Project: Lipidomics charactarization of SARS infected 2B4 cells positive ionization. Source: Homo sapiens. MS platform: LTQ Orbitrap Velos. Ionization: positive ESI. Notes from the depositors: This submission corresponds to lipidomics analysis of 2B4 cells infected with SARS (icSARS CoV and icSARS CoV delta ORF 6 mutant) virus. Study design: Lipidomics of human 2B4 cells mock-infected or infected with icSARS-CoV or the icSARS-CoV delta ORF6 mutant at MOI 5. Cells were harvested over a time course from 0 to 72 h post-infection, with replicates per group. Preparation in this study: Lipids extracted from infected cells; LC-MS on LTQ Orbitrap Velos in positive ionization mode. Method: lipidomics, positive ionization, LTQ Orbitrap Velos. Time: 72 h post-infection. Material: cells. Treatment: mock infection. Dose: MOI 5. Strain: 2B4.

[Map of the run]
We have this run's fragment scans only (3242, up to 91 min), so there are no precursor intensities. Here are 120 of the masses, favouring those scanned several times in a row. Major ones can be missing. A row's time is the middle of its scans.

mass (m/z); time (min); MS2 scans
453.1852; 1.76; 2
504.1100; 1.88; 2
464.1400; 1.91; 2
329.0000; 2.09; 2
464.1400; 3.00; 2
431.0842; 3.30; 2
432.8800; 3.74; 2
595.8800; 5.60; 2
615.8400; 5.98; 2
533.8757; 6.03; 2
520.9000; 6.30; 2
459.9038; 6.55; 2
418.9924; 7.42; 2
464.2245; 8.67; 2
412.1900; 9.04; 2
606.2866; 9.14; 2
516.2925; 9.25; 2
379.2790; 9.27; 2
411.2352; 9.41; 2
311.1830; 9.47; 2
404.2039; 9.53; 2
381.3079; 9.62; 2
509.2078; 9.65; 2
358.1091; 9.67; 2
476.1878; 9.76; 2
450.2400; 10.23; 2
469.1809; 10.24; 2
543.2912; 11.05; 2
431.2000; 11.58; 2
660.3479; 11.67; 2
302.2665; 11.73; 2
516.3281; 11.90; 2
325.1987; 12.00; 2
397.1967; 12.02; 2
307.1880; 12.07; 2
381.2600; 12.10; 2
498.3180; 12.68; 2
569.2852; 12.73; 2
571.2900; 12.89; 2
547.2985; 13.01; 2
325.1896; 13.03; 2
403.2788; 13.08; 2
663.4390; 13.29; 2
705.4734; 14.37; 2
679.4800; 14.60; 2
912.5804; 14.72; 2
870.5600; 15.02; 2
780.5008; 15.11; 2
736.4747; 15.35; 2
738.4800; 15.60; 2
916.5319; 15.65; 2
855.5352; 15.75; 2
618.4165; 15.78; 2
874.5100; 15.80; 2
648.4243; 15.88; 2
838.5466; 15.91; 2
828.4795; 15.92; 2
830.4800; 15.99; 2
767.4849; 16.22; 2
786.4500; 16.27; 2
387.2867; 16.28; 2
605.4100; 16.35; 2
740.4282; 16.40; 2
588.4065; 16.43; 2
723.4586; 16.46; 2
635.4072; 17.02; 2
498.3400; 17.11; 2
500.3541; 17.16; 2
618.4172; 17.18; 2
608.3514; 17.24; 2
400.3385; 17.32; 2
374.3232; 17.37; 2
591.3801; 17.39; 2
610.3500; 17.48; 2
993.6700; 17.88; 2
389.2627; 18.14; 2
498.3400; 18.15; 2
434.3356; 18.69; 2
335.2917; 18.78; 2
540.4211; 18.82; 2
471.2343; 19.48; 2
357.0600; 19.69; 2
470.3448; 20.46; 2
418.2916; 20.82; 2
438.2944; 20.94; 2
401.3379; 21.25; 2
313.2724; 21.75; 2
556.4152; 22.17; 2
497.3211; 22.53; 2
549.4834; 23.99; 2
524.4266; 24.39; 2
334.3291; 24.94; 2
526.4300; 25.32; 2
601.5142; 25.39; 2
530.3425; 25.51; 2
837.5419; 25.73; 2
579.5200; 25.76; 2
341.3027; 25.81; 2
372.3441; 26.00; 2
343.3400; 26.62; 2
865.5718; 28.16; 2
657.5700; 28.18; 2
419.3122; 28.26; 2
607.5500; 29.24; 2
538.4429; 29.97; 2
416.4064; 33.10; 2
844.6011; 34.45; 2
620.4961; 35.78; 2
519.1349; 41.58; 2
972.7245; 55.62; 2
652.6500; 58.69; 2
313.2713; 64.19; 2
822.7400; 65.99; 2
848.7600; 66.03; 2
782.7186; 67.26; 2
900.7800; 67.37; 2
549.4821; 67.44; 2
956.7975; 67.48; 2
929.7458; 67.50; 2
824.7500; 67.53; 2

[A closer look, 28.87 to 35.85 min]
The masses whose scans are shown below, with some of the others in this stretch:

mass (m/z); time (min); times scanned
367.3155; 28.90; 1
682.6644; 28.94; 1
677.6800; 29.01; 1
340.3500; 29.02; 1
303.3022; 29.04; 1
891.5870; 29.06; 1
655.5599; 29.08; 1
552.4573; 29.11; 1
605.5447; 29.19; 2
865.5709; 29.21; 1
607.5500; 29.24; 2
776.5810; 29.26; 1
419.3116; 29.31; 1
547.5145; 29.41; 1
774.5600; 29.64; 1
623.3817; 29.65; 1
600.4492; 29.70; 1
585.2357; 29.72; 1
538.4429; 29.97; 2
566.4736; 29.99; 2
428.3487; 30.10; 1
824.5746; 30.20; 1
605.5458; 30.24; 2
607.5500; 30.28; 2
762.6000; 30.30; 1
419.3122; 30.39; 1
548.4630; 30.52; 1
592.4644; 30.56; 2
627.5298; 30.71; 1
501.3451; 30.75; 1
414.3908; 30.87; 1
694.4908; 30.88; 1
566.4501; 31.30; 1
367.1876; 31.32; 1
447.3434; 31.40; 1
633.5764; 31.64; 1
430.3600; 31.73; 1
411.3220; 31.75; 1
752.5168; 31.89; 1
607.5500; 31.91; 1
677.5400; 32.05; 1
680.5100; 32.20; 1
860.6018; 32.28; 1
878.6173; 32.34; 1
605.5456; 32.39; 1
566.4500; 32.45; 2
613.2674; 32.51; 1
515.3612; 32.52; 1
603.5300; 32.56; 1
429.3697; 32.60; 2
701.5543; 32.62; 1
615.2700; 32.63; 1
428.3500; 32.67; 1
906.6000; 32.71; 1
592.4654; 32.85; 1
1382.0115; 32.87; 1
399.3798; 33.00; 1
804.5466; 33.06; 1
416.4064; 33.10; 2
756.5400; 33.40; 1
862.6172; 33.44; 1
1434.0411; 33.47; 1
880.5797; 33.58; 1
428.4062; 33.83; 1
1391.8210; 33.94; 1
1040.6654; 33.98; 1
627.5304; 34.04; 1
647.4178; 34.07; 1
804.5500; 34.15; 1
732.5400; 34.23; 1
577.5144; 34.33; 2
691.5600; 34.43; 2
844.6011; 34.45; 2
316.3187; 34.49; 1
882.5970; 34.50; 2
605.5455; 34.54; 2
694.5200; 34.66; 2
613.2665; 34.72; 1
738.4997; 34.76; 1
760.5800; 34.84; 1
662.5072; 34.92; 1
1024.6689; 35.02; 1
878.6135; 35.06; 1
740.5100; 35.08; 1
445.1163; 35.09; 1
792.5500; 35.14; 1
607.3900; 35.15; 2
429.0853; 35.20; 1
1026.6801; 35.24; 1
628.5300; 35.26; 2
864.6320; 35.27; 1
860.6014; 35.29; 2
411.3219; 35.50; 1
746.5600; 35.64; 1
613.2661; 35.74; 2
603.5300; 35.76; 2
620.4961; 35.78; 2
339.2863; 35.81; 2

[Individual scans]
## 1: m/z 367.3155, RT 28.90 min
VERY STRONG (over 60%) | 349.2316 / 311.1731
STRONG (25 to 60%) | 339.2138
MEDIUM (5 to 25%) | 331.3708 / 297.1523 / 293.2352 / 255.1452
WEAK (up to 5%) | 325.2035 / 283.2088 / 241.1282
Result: Best ion formula, uncertain: C21H44NaO3+. This ion alone may not settle the call. Some main peaks are unassigned, so the spectrum may be mixed.

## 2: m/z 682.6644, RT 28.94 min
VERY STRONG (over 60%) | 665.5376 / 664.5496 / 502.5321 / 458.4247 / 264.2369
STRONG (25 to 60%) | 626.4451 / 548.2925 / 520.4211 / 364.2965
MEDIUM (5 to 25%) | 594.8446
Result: Best ion formula, uncertain: C43H88NO4+. Some main peaks are unassigned, so the spectrum may be mixed.

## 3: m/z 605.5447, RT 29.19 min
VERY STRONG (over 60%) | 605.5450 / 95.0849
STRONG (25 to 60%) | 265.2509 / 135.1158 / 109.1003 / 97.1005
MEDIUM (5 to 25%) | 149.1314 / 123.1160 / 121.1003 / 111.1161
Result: C39H73O4+; most likely C39H74O5 as [M+H-H2O]+. No structure assigned. Class: Glycerolipids.
Assigned peaks:
- m/z 95.0849 C7H11+
- m/z 97.1005 C7H13+
- m/z 109.1003 C8H13+
- m/z 111.1161 C8H15+
- m/z 121.1003 C9H13+
- m/z 123.1160 C9H15+
- m/z 135.1158 C10H15+
- m/z 149.1314 C11H17+
- m/z 265.2509 C18H33O+
- m/z 605.5450 C39H73O4+ (precursor)

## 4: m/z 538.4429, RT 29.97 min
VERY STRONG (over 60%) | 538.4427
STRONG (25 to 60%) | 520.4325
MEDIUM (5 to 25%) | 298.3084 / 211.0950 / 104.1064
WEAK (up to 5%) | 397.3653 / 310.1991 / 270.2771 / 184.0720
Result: Best ion formula, uncertain: C32H60NO5+.
Assigned peaks:
- m/z 104.1064 C5H14NO+
- m/z 211.0950 C11H15O4+
- m/z 270.2771 C17H36NO+
- m/z 298.3084 C19H40NO+
- m/z 397.3653 C25H49O3+
- m/z 520.4325 C32H58NO4+
- m/z 538.4427 C32H60NO5+ (precursor)

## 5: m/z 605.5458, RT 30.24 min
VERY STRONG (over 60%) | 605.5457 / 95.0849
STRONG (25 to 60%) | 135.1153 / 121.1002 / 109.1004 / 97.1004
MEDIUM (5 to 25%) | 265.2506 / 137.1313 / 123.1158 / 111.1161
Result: C39H73O4+; most likely C39H74O5 as [M+H-H2O]+. No structure assigned.
Assigned peaks:
- m/z 95.0849 C7H11+
- m/z 97.1004 C7H13+
- m/z 109.1004 C8H13+
- m/z 111.1161 C8H15+
- m/z 121.1002 C9H13+
- m/z 123.1158 C9H15+
- m/z 135.1153 C10H15+
- m/z 137.1313 C10H17+
- m/z 265.2506 C18H33O+
- m/z 605.5457 C39H73O4+ (precursor)

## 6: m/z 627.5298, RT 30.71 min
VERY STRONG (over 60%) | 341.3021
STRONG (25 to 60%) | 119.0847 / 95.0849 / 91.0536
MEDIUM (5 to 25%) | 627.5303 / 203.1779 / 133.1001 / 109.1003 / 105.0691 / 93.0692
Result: C41H71O4+; most likely C41H72O5 as [M+H-H2O]+. No structure assigned. Class: Glycerolipids.
Assigned peaks:
- m/z 91.0536 C7H7+
- m/z 93.0692 C7H9+
- m/z 95.0849 C7H11+
- m/z 105.0691 C8H9+
- m/z 109.1003 C8H13+
- m/z 119.0847 C9H11+
- m/z 133.1001 C10H13+
- m/z 203.1779 C15H23+
- m/z 341.3021 C21H41O3+
- m/z 627.5303 C41H71O4+ (precursor)

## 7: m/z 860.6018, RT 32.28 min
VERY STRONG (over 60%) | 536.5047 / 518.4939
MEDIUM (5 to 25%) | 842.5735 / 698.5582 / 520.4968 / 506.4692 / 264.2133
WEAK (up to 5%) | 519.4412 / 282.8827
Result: Best ion formula, uncertain: C46H86NO13+.

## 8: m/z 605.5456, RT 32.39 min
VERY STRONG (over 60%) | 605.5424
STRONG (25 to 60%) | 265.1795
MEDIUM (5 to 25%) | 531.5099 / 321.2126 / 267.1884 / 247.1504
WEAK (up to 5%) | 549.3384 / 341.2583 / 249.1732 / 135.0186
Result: C39H73O4+; most likely C39H74O5 as [M+H-H2O]+. No structure assigned. Class: Glycerolipids. This scan alone may not settle the call.
Assigned peaks:
- m/z 265.1795 C16H25O3+
- m/z 531.5099 C36H67O2+
- m/z 605.5424 C39H73O4+ (precursor)

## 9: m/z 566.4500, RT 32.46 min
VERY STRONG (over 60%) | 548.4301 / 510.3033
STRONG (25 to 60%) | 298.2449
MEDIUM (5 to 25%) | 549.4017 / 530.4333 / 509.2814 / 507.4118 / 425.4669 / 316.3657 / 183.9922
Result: Ion formula C30H65NO6P+; adduct and structure open. This scan alone may not settle the call.

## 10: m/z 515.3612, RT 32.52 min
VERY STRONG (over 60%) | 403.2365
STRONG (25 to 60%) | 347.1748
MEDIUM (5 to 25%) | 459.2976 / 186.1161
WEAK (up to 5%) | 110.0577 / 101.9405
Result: Tentatively Irgafos 38, CCOP(Oc1c(C)cc(C(C)(C)C)cc1C(C)(C)C)Oc1c(C)cc(C(C)(C)C)cc1C(C)(C)C or a related isomer (C32H51O3P, [M+H]+). Class: Benzene and substituted derivatives.
Assigned peaks:
- m/z 347.1748 C20H28O3P+
- m/z 403.2365 C24H36O3P+
- m/z 459.2976 C28H44O3P+
Possible structures for C32H51O3P [M+H]+ (probability):
- Irgafos 38, CCOP(Oc1c(C)cc(C(C)(C)C)cc1C(C)(C)C)Oc1c(C)cc(C(C)(C)C)cc1C(C)(C)C: 0.21
- CCCCOP(Oc1ccc(C(C)(C)C)cc1C(C)(C)C)Oc1ccc(C(C)(C)C)cc1C(C)(C)C (in silico): 0.07
- tert-butyl bis(2,4-ditert-butylphenyl) phosphite, CC(C)(C)OP(Oc1ccc(C(C)(C)C)cc1C(C)(C)C)Oc1ccc(C(C)(C)C)cc1C(C)(C)C: 0.07
- none of these: 0.65

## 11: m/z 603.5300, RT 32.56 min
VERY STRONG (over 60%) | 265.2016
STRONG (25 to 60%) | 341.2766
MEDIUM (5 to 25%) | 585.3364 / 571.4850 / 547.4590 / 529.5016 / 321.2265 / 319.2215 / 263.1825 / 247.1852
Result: Ion formula C39H71O4+; adduct and structure open. This scan alone may not settle the call.

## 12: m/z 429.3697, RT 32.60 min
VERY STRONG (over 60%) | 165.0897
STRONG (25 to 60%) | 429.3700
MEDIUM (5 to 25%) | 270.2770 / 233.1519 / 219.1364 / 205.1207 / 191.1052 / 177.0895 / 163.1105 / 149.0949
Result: Ion formula C29H49O2+; adduct and structure open. Class: Prenol lipids.
Assigned peaks:
- m/z 149.0949 C10H13O+
- m/z 163.1105 C11H15O+
- m/z 165.0897 C10H13O2+
- m/z 177.0895 C11H13O2+
- m/z 191.1052 C12H15O2+
- m/z 205.1207 C13H17O2+
- m/z 219.1364 C14H19O2+
- m/z 233.1519 C15H21O2+
- m/z 429.3700 C29H49O2+ (precursor)

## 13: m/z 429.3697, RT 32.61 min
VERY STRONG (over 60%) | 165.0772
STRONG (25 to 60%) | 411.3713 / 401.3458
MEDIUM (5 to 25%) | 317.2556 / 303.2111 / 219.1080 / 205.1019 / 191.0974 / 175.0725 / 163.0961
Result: Best ion formula, uncertain: C29H49O2+. This scan alone may not settle the call. Some main peaks are unassigned, so the spectrum may be mixed.

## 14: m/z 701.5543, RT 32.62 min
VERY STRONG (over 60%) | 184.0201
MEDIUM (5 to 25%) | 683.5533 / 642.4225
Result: Best ion formula, uncertain: C39H78N2O6P+. This scan alone may not settle the call.

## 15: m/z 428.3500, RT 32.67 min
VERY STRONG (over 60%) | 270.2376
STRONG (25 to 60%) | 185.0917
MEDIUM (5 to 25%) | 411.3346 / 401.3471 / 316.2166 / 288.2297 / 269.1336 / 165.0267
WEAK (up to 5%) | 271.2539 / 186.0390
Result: Best ion formula, uncertain: C28H46NO2+. This scan alone may not settle the call.

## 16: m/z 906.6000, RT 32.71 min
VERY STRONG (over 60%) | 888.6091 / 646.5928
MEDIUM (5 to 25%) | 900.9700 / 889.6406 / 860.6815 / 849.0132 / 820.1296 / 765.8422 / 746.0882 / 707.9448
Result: Best ion formula, uncertain: C47H89NO13P+. Some main peaks are unassigned, so the spectrum may be mixed.

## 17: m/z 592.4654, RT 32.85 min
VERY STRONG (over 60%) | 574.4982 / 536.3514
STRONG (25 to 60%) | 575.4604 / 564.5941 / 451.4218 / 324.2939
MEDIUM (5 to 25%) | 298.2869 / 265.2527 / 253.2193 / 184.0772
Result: Ion formula C32H67NO6P+; adduct and structure open. This scan alone may not settle the call.

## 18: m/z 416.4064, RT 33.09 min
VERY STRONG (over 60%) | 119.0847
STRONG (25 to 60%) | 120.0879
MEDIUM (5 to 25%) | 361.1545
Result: Best ion formula, uncertain: C25H54NO3+.
Assigned peaks:
- m/z 119.0847 C9H11+

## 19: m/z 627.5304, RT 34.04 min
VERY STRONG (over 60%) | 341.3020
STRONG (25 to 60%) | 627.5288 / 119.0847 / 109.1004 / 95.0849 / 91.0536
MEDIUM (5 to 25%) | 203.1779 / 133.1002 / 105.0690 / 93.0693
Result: C41H71O4+; most likely C41H72O5 as [M+H-H2O]+. No structure assigned. Class: Glycerolipids.
Assigned peaks:
- m/z 91.0536 C7H7+
- m/z 93.0693 C7H9+
- m/z 95.0849 C7H11+
- m/z 105.0690 C8H9+
- m/z 109.1004 C8H13+
- m/z 119.0847 C9H11+
- m/z 133.1002 C10H13+
- m/z 203.1779 C15H23+
- m/z 341.3020 C21H41O3+
- m/z 627.5288 C41H71O4+ (precursor)

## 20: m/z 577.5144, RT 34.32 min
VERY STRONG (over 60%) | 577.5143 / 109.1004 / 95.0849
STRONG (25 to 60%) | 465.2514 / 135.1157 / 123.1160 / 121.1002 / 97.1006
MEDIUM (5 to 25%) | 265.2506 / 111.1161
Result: C37H69O4+; most likely C37H70O5 as [M+H-H2O]+. No structure assigned. Class: Glycerolipids.
Assigned peaks:
- m/z 95.0849 C7H11+
- m/z 97.1006 C7H13+
- m/z 109.1004 C8H13+
- m/z 111.1161 C8H15+
- m/z 121.1002 C9H13+
- m/z 123.1160 C9H15+
- m/z 135.1157 C10H15+
- m/z 265.2506 C18H33O+
- m/z 577.5143 C37H69O4+ (precursor)

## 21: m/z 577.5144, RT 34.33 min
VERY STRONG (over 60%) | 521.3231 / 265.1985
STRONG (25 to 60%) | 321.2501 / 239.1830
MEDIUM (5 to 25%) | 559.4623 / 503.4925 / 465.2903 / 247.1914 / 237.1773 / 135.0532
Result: Ion formula C37H69O4+; adduct and structure open. This scan alone may not settle the call.

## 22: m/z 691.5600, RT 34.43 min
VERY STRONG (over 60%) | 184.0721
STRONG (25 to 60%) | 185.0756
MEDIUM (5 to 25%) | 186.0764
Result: Best ion formula, uncertain: C38H78N2O6P+. The selected precursor is its M+2 isotope peak.

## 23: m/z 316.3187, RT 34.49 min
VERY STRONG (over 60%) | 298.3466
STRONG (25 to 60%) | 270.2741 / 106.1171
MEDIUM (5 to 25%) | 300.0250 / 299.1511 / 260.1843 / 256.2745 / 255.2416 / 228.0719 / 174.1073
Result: Best ion formula, uncertain: C19H42NO2+.

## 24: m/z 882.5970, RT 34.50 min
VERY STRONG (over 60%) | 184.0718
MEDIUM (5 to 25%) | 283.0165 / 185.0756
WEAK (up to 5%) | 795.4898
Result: [M+H]+ of PC 44:10, C52H84NO8P (rule-based lipid annotation).
Assigned peaks:
- m/z 184.0718 C5H15NO4P+

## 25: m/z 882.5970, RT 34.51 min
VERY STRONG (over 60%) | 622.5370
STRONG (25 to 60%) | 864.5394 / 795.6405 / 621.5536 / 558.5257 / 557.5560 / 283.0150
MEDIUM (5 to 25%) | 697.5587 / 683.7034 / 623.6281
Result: Best ion formula, uncertain: C52H85NO8P+. This scan alone may not settle the call.

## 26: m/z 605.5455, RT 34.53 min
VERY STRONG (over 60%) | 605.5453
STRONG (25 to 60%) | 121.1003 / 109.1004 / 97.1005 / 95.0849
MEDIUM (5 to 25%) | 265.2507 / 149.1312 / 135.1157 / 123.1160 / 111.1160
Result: Ion formula C39H73O4+; adduct and structure open. Class: Glycerolipids.
Assigned peaks:
- m/z 95.0849 C7H11+
- m/z 97.1005 C7H13+
- m/z 109.1004 C8H13+
- m/z 111.1160 C8H15+
- m/z 121.1003 C9H13+
- m/z 123.1160 C9H15+
- m/z 135.1157 C10H15+
- m/z 149.1312 C11H17+
- m/z 265.2507 C18H33O+
- m/z 605.5453 C39H73O4+ (precursor)

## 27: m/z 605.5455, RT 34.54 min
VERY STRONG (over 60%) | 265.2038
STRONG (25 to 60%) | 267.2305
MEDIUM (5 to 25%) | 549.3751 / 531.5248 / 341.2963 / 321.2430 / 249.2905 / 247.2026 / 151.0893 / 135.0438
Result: Ion formula C39H73O4+; adduct and structure open. This scan alone may not settle the call.

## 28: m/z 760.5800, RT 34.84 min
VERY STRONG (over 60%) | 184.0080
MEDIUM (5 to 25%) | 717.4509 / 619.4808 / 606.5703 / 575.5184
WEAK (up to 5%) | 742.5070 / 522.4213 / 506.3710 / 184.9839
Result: Best ion formula, uncertain: C42H83NO8P+. This scan alone may not settle the call.

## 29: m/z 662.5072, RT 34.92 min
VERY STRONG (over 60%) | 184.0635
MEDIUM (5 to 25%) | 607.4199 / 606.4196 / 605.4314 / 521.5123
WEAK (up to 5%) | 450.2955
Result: Best ion formula, uncertain: C36H73NO7P+. This scan alone may not settle the call.
Assigned peaks:
- m/z 450.2955 C22H45NO6P+

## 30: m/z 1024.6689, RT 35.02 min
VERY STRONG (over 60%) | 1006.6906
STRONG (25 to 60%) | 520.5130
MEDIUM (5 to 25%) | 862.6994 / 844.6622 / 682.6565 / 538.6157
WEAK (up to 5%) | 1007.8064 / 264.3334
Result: Best ion formula, uncertain: C52H98NO18+. This scan alone may not settle the call. Some main peaks are unassigned, so the spectrum may be mixed.

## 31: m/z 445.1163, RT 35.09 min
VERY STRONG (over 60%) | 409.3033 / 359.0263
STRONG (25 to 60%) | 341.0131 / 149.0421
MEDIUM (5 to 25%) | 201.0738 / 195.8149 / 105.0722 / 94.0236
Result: Likely siloxane background ion.

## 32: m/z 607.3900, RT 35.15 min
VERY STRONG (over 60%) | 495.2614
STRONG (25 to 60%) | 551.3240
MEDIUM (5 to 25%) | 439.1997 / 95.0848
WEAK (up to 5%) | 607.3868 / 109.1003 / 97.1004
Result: C38H56O4P+; most likely C38H55O4P as [M+H]+. No structure assigned.
Assigned peaks:
- m/z 95.0848 C7H11+
- m/z 439.1997 C26H32O4P+
- m/z 495.2614 C30H40O4P+
- m/z 551.3240 C34H48O4P+
- m/z 607.3868 C38H56O4P+ (precursor)
Possible structures for C38H55O4P [M+H]+ (probability):
- CC(C)(C)c1ccc(OP(=O)(Oc2ccc(C(C)(C)C)cc2C(C)(C)C)Oc2ccc(C(C)(C)C)cc2C(C)(C)C)cc1 (in silico): 0.15
- (2-tert-butylphenyl) bis(2,4-ditert-butylphenyl) phosphate, CC(C)(C)c1ccc(OP(=O)(Oc2ccccc2C(C)(C)C)Oc2ccc(C(C)(C)C)cc2C(C)(C)C)c(C(C)(C)C)c1: 0.06
- none of these: 0.79

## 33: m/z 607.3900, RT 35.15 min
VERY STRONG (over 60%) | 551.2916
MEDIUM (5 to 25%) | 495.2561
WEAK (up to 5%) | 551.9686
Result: Best ion formula, uncertain: C38H56O4P+. This scan alone may not settle the call. Some main peaks are unassigned, so the spectrum may be mixed.

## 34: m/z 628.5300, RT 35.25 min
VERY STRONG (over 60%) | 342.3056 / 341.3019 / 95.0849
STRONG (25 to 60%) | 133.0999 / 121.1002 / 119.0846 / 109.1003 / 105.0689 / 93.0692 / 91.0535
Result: By mass alone: 133.0999 C10H13+, 121.1002 C9H13+, 119.0846 C9H11+, 109.1003 C8H13+, 105.0689 C8H9+, 95.0849 C7H11+, 93.0692 C7H9+, 91.0535 C7H7+. Often a marker: 91.0535 (benzyl or tropylium); isomers are possible.

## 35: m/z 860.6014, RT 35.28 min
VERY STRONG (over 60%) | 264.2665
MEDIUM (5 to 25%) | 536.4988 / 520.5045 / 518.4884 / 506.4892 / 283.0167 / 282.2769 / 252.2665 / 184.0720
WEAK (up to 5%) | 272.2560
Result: C46H86NO13+; most likely C46H85NO13 as [M+H]+. No structure assigned. Class: Sphingolipids.
Assigned peaks:
- m/z 252.2665 C17H34N+
- m/z 264.2665 C18H34N+
- m/z 272.2560 C16H34NO2+
- m/z 282.2769 C18H36NO+
- m/z 506.4892 C33H64NO2+
- m/z 518.4884 C34H64NO2+
- m/z 520.5045 C34H66NO2+
- m/z 536.4988 C34H66NO3+

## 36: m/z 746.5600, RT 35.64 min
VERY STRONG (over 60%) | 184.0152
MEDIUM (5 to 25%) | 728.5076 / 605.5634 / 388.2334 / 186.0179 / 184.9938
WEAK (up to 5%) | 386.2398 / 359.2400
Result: Ranked ion formulas (unconfirmed): C41H81NO8P+ 0.20.

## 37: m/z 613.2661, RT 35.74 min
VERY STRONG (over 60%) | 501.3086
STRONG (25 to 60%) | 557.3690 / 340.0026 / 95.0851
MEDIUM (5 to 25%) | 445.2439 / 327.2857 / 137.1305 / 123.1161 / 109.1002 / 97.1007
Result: By mass alone: 123.1161 C9H15+, 109.1002 C8H13+, 97.1007 C7H13+, 95.0851 C7H11+.

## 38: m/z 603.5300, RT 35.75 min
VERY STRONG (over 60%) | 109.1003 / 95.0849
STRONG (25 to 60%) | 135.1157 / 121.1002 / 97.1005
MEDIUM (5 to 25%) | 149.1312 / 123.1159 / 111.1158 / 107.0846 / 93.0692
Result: C39H71O4+; most likely C39H72O5 as [M+H-H2O]+. No structure assigned. Class: Glycerolipids.
Assigned peaks:
- m/z 93.0692 C7H9+
- m/z 95.0849 C7H11+
- m/z 97.1005 C7H13+
- m/z 107.0846 C8H11+
- m/z 109.1003 C8H13+
- m/z 111.1158 C8H15+
- m/z 121.1002 C9H13+
- m/z 123.1159 C9H15+
- m/z 135.1157 C10H15+
- m/z 149.1312 C11H17+

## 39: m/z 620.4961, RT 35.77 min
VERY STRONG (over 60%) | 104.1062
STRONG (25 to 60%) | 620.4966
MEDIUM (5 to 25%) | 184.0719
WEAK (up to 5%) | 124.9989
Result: [M+H]+ of LPC O-26:1, C34H70NO6P.
Assigned peaks:
- m/z 104.1062 C5H14NO+
- m/z 184.0719 C5H15NO4P+
- m/z 620.4966 C34H71NO6P+ (precursor)

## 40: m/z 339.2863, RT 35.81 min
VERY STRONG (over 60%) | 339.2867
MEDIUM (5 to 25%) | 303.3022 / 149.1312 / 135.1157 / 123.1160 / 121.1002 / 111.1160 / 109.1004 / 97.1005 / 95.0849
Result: Ion formula C21H39O3+; adduct and structure open.
Assigned peaks:
- m/z 95.0849 C7H11+
- m/z 97.1005 C7H13+
- m/z 109.1004 C8H13+
- m/z 111.1160 C8H15+
- m/z 121.1002 C9H13+
- m/z 123.1160 C9H15+
- m/z 135.1157 C10H15+
- m/z 149.1312 C11H17+
- m/z 339.2867 C21H39O3+ (precursor)

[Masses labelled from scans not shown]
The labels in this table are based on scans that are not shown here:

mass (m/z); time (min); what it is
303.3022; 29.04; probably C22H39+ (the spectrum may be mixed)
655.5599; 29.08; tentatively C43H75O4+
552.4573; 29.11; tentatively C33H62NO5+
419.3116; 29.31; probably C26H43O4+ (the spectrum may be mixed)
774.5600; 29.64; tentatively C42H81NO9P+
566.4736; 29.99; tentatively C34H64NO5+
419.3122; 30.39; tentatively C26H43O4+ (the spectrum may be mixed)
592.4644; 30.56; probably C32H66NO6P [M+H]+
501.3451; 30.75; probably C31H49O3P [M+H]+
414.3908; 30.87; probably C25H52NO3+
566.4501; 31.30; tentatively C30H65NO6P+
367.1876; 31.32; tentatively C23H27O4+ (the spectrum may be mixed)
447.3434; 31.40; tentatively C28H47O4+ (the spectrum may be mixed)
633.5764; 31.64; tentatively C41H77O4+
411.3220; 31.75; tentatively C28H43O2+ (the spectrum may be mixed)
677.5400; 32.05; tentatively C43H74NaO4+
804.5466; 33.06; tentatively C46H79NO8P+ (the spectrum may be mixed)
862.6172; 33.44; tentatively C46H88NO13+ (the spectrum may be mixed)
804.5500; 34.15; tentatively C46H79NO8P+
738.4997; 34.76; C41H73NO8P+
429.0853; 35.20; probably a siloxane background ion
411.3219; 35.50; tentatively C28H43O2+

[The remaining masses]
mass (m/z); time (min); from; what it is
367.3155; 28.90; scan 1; tentatively C21H44NaO3+ (the spectrum may be mixed)
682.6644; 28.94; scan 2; tentatively C43H88NO4+ (the spectrum may be mixed)
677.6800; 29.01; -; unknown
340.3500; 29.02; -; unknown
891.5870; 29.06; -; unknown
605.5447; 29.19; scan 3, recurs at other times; probably C39H74O5 [M+H-H2O]+ (perhaps background, or a peak's tail)
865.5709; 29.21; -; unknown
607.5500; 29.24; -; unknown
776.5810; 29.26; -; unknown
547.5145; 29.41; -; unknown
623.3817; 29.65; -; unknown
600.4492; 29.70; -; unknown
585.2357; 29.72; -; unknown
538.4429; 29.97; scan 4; tentatively C32H60NO5+
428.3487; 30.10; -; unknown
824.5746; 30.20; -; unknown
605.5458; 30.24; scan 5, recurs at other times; probably C39H74O5 [M+H-H2O]+ (perhaps background, or a peak's tail)
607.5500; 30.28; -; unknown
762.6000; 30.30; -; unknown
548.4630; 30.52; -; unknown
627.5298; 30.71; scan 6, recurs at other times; probably C41H72O5 [M+H-H2O]+ (perhaps background, or a peak's tail)
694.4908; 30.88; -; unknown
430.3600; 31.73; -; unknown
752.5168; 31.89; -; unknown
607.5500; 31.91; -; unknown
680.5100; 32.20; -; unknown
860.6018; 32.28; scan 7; tentatively C46H86NO13+
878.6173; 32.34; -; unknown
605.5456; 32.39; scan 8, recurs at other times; probably C39H74O5 [M+H-H2O]+ (perhaps background, or a peak's tail)
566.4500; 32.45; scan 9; probably C30H65NO6P+
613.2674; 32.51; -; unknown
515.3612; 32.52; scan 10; tentatively Irgafos 38 or an isomer, C32H51O3P [M+H]+, usually a lab contaminant
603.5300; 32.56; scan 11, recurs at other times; probably C39H71O4+ (perhaps background, or a peak's tail)
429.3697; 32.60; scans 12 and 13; C29H49O2+
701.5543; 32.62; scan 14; tentatively C39H78N2O6P+
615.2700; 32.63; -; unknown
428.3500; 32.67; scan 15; tentatively C28H46NO2+
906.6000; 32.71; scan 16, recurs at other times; tentatively C47H89NO13P+ (the spectrum may be mixed) (perhaps background, or a peak's tail)
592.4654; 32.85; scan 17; probably C32H67NO6P+
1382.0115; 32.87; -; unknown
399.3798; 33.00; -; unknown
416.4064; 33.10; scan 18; tentatively C25H54NO3+
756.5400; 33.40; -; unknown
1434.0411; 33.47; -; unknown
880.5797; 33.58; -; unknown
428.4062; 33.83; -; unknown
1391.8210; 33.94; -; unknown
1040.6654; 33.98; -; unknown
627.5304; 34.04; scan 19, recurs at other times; probably C41H72O5 [M+H-H2O]+ (perhaps background, or a peak's tail)
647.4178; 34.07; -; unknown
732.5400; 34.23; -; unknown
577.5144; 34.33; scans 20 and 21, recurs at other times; probably C37H70O5 [M+H-H2O]+ (perhaps background, or a peak's tail)
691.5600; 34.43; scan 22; perhaps an isotope peak of C38H78N2O6P+
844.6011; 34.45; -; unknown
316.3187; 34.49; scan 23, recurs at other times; tentatively C19H42NO2+ (perhaps background, or a peak's tail)
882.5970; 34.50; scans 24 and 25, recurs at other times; PC 44:10, C52H84NO8P [M+H]+ (perhaps background, or a peak's tail)
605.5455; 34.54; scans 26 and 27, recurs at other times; C39H73O4+ (perhaps background, or a peak's tail)
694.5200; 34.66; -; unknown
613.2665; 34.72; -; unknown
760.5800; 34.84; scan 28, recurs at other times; tentatively C42H83NO8P+ (perhaps background, or a peak's tail)
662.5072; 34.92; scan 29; tentatively C36H73NO7P+
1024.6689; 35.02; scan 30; tentatively C52H98NO18+ (the spectrum may be mixed)
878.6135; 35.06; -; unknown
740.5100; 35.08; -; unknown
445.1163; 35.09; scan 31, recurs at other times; probably a siloxane background ion (perhaps background, or a peak's tail)
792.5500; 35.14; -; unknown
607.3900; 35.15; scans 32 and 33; probably C38H55O4P [M+H]+
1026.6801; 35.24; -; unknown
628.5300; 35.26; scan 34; unknown
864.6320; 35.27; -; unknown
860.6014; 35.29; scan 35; probably C46H85NO13 [M+H]+
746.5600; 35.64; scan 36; unknown
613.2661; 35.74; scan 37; unknown
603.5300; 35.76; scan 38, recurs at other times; probably C39H72O5 [M+H-H2O]+ (perhaps background, or a peak's tail)
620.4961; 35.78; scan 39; LPC O-26:1, C34H70NO6P [M+H]+
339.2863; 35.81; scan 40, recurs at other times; C21H39O3+ (perhaps background, or a peak's tail)